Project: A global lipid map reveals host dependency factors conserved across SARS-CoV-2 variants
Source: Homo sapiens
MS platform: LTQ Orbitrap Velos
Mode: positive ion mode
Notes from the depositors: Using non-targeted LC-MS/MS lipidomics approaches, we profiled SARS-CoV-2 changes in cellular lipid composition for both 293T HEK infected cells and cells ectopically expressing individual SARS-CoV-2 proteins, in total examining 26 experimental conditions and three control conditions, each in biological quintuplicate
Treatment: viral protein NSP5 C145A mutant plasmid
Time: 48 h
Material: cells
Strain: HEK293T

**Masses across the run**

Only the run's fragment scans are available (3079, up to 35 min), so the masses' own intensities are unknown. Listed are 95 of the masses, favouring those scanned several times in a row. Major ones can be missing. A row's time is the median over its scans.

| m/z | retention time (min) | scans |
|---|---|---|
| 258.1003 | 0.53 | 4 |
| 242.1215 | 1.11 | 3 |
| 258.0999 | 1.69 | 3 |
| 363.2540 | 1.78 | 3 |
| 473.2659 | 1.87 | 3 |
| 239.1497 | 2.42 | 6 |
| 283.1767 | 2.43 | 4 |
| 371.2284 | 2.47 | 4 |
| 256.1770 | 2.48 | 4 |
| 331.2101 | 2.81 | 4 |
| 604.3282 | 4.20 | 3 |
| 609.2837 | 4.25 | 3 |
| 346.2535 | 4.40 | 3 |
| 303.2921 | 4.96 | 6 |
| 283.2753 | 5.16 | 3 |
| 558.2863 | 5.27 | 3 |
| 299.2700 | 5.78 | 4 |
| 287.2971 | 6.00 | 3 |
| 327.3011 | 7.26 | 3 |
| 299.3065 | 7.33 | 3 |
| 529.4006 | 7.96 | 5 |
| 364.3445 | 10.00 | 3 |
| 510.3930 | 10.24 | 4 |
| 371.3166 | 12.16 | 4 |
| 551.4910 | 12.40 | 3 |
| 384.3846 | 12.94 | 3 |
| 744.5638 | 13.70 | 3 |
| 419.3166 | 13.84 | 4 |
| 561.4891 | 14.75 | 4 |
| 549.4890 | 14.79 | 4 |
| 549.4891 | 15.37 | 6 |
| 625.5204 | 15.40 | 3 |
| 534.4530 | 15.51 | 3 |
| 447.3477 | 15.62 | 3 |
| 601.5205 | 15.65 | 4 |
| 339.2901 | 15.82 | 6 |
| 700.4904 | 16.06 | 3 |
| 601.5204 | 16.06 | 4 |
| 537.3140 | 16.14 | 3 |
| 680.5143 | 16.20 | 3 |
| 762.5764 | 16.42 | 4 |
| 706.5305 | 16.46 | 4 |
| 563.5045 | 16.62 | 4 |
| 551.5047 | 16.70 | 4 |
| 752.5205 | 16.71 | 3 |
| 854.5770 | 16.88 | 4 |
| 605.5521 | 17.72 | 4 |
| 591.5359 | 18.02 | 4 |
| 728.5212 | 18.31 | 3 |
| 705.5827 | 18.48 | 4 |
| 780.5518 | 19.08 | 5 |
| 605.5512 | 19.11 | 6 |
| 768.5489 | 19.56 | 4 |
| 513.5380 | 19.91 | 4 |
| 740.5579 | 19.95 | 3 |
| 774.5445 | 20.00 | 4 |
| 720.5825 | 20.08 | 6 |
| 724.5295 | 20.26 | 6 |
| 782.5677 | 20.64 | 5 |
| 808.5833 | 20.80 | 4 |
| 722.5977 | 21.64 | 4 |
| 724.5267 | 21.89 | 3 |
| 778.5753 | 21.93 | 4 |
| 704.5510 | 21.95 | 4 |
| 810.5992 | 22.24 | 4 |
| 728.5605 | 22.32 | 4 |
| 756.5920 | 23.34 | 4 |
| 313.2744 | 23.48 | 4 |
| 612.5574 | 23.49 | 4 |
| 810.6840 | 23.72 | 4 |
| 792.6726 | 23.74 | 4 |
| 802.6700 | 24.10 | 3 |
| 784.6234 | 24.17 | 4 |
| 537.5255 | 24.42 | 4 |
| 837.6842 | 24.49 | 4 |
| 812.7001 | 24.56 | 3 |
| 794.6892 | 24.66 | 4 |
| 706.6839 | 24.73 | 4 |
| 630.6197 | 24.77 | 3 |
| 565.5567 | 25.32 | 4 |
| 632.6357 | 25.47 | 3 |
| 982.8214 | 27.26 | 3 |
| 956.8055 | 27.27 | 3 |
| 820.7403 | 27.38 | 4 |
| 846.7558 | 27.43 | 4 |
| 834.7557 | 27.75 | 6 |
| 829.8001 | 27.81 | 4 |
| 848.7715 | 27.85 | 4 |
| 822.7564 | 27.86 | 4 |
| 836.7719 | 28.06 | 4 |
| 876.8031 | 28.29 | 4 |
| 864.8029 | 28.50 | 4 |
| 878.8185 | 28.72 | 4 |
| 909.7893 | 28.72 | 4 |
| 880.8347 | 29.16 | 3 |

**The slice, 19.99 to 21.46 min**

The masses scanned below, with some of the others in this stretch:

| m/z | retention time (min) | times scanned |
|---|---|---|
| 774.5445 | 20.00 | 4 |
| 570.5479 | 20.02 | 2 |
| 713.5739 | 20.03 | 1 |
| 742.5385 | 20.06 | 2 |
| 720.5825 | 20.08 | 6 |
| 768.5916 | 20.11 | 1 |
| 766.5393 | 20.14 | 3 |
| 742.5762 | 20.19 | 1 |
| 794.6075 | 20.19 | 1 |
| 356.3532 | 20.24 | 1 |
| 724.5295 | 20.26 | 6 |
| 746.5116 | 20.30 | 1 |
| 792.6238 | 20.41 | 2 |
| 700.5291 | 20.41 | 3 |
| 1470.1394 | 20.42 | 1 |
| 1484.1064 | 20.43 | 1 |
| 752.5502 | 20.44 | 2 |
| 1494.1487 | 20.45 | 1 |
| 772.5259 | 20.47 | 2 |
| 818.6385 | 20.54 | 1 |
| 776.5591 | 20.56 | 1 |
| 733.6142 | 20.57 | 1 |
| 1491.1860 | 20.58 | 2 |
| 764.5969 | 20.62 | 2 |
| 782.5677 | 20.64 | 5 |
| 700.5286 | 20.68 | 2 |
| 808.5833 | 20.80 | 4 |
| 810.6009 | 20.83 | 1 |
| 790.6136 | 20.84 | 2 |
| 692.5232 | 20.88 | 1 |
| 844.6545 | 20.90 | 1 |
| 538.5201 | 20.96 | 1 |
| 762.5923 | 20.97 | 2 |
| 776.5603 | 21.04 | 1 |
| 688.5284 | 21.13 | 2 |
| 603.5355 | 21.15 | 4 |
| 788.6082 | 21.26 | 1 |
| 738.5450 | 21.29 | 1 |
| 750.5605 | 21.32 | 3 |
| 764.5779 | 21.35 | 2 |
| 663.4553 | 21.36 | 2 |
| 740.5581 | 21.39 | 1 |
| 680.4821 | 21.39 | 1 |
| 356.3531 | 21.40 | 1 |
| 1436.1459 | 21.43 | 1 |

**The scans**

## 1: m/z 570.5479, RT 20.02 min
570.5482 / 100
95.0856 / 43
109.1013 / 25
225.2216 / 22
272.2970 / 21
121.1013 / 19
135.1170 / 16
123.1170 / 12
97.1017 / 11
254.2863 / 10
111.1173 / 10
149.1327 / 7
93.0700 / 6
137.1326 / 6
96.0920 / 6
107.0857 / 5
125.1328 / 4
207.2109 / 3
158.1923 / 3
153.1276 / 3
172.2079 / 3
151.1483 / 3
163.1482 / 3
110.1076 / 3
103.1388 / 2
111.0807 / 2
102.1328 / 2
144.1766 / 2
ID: Tentative formulas, best first: C35H72NO4+ 0.53. Assuming C35H72NO4+: fragments: 225.2216 C15H29O+, 207.2109 C15H27+, 163.1482 C12H19+, 153.1276 C10H17O+, 151.1483 C11H19+, 149.1327 C11H17+, 137.1326 C10H17+, 135.1170 C10H15+, 125.1328 C9H17+, 123.1170 C9H15+, 121.1013 C9H13+, 111.1173 C8H15+, 111.0807 C7H11O+, 109.1013 C8H13+, 107.0857 C8H11+, 97.1017 C7H13+, 95.0856 C7H11+, 93.0700 C7H9+.

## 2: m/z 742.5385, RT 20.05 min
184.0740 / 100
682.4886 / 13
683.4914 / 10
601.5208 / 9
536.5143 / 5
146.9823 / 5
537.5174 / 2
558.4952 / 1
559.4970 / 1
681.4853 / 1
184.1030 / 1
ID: Best ion formula, uncertain: C41H77NO8P+.
Fragment ions: m/z 184.0740 C5H15NO4P+; m/z 601.5208 C39H69O4+; m/z 683.4914 C38H70NO7P+•

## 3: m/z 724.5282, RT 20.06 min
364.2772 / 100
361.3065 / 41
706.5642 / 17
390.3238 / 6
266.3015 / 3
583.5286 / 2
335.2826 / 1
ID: Best ion formula, uncertain: C41H75NO7P+. A better scan would help confirm this.

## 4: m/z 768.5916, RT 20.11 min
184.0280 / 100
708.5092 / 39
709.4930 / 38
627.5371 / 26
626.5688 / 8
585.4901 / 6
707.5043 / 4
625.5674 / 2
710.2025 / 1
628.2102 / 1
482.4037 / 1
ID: Best ion formula, uncertain: C44H83NO7P+. A better scan would help confirm this.
Fragment ions: m/z 184.0280 C8H9O3P+•; m/z 585.4901 C38H65O4+; m/z 627.5371 C41H71O4+; m/z 708.5092 C41H73O7P+•

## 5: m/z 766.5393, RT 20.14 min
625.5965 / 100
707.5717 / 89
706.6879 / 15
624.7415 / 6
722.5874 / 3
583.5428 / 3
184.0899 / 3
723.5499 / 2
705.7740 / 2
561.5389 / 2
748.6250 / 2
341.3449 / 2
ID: The ion is C43H77NO8P+. A better scan would help confirm this. Some main peaks are unassigned, so the spectrum may be mixed.

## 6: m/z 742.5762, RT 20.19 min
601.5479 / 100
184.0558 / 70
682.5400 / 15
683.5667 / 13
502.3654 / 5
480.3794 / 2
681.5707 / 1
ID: Best ion formula, uncertain: C42H81NO7P+. A better scan would help confirm this.
Fragment ions: m/z 502.3654 C27H53NO5P+

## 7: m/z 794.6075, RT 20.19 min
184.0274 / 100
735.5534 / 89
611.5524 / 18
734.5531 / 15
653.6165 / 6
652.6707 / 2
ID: Best ion formula, uncertain: C46H85NO7P+. A better scan would help confirm this.

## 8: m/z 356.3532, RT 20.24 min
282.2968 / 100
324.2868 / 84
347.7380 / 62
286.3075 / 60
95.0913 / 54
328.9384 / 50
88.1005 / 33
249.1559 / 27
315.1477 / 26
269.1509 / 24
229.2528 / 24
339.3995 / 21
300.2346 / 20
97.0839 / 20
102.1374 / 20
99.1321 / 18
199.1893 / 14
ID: Best ion formula, uncertain: C22H46NO2+. Some main peaks are unassigned, so the spectrum may be mixed.

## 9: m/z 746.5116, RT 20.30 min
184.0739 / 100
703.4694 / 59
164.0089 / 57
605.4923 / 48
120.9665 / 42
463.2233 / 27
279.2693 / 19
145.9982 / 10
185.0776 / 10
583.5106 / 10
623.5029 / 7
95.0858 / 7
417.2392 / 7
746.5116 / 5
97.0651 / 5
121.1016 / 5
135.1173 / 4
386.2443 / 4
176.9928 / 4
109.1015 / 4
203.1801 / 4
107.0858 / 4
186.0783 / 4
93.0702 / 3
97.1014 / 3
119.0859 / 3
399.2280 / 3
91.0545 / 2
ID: Best ion formula, uncertain: C41H74NNaO7P+.
Fragment ions: m/z 95.0858 C7H11+; m/z 97.0651 C6H9O+; m/z 121.1016 C9H13+; m/z 135.1173 C10H15+; m/z 145.9982 C2H6NNaO3P+; m/z 164.0089 C2H8NNaO4P+; m/z 176.9928 C3H7NaO5P+; m/z 279.2693 C19H35O+; m/z 386.2443 C18H38NNaO4P+; m/z 417.2392 C19H39NaO6P+; m/z 463.2233 C23H37NaO6P+; m/z 583.5106 C39H67O3+; m/z 703.4694 C39H69NaO7P+ loss of C2H5N; m/z 746.5116 precursor

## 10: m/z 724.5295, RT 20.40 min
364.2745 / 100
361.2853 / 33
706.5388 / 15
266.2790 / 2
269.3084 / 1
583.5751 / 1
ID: The ion is C41H75NO7P+. Class: Glycerophospholipids. A better scan would help confirm this.

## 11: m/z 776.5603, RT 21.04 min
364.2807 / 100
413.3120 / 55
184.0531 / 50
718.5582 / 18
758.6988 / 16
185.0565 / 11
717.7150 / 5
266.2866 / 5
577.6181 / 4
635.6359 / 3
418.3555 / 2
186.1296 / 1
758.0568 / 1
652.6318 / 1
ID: Best ion formula, uncertain: C45H79NO7P+.

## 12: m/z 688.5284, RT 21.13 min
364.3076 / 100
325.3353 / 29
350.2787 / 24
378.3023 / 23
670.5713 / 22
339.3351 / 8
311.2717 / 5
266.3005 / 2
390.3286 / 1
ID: The ion is C38H75NO7P+. A better scan would help confirm this.

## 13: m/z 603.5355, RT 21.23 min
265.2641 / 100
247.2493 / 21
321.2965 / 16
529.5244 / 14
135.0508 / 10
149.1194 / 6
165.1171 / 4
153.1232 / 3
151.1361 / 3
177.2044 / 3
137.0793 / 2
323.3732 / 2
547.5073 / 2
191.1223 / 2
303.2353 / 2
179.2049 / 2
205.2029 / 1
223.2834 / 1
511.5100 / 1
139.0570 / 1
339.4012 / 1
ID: Best ion formula, uncertain: C39H71O4+. A better scan would help confirm this. Some main peaks are unassigned, so the spectrum may be mixed.

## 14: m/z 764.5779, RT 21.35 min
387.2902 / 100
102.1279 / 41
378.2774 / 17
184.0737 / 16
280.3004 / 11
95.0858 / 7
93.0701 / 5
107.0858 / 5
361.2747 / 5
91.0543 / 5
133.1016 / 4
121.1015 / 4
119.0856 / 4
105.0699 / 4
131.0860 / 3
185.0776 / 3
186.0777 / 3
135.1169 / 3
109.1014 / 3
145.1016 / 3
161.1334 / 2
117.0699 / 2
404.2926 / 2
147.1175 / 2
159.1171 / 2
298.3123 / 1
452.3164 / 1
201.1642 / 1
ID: Fragments with one fitting formula: 102.1279 C6H16N+, 95.0858 C7H11+, 93.0701 C7H9+.

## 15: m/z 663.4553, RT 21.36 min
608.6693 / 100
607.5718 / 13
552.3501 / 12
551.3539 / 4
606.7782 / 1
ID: The ion is C42H64O4P+. A better scan would help confirm this. Some main peaks are unassigned, so the spectrum may be mixed.

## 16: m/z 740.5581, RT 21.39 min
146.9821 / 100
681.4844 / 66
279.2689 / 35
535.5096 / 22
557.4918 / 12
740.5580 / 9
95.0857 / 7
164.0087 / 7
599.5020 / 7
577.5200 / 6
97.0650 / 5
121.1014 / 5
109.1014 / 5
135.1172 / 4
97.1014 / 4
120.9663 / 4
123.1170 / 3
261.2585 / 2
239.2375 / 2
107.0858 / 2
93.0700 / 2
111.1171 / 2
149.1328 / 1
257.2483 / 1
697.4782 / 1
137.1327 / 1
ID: C40H80NNaO7P+; most likely C40H80NO7P as [M+Na]+. No structure assigned. Class: Glycerophospholipids.
Fragment ions: m/z 95.0857 C7H11+; m/z 97.0650 C6H9O+; m/z 97.1014 C7H13+; m/z 109.1014 C8H13+; m/z 121.1014 C9H13+; m/z 135.1172 C10H15+; m/z 146.9821 C2H5NaO4P+; m/z 164.0087 C2H8NNaO4P+; m/z 279.2689 C19H35O+; m/z 557.4918 C35H66NaO3+; m/z 681.4844 C37H71NaO7P+ loss of C3H9N; m/z 740.5580 precursor

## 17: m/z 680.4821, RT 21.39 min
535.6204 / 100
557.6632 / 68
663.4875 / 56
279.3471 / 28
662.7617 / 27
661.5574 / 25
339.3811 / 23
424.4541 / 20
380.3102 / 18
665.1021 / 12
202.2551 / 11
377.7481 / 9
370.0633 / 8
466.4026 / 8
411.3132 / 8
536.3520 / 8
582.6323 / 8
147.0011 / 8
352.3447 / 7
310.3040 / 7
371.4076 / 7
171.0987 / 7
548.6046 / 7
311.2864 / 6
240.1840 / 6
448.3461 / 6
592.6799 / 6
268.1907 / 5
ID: Best ion formula, uncertain: C42H67NO4P+. This ion alone may not settle the call. Some main peaks are unassigned, so the spectrum may be mixed.

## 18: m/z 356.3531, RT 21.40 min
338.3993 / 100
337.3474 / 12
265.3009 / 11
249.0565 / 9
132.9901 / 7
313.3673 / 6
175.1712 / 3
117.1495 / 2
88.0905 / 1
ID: The ion is C22H46NO2+. Some main peaks are unassigned, so the spectrum may be mixed.

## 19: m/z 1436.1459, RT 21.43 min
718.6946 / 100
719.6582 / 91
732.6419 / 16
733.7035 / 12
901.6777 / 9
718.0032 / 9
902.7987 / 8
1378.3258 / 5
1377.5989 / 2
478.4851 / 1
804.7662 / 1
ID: Best ion formula, uncertain: C80H161N2O14P2+. This ion alone may not settle the call. Some main peaks are unassigned, so the spectrum may be mixed.

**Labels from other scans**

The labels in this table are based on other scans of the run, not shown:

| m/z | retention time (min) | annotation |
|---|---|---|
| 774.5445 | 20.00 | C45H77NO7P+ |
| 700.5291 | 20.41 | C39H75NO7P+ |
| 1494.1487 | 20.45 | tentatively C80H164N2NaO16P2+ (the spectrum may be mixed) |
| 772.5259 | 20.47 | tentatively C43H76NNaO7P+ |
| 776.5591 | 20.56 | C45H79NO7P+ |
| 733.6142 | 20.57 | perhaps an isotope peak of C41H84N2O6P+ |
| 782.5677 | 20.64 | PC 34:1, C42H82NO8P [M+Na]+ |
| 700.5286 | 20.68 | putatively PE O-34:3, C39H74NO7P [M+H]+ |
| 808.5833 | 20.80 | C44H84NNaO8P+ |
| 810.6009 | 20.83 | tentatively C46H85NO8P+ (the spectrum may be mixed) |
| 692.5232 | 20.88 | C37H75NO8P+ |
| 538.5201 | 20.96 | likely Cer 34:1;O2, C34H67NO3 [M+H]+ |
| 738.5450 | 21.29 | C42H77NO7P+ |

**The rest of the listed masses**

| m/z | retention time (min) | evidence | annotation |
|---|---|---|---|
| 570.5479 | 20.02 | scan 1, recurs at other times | no label (perhaps background, or a peak's tail) |
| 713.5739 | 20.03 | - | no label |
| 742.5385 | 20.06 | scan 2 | tentatively C41H77NO8P+ |
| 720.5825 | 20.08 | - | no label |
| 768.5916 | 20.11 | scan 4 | tentatively C44H83NO7P+ |
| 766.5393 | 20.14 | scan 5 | probably C43H77NO8P+ (the spectrum may be mixed) |
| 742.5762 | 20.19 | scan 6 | tentatively C42H81NO7P+ |
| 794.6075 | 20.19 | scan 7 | tentatively C46H85NO7P+ |
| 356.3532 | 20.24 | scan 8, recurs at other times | tentatively C22H46NO2+ (the spectrum may be mixed) (perhaps background, or a peak's tail) |
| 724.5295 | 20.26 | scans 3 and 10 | tentatively C41H75NO7P+ |
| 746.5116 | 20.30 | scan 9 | tentatively C41H74NNaO7P+ |
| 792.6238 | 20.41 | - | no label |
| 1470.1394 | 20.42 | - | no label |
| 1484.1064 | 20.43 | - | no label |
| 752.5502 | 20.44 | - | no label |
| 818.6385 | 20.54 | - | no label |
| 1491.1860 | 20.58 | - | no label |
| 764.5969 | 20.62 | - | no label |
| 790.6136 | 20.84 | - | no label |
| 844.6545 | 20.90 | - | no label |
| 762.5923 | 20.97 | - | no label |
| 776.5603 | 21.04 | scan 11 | tentatively C45H79NO7P+ |
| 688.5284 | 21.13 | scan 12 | probably C38H75NO7P+ |
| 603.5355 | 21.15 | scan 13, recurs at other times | tentatively C39H71O4+ (the spectrum may be mixed) (perhaps background, or a peak's tail) |
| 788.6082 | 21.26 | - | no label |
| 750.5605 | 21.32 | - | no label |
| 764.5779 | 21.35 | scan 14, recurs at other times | no label (perhaps background, or a peak's tail) |
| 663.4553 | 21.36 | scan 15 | probably C42H64O4P+ (the spectrum may be mixed) |
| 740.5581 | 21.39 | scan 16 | probably C40H80NO7P [M+Na]+ |
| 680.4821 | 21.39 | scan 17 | tentatively C42H67NO4P+ (the spectrum may be mixed) |
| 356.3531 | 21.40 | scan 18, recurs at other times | probably C22H46NO2+ (the spectrum may be mixed) (perhaps background, or a peak's tail) |
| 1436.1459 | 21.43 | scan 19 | tentatively C80H161N2O14P2+ (the spectrum may be mixed) |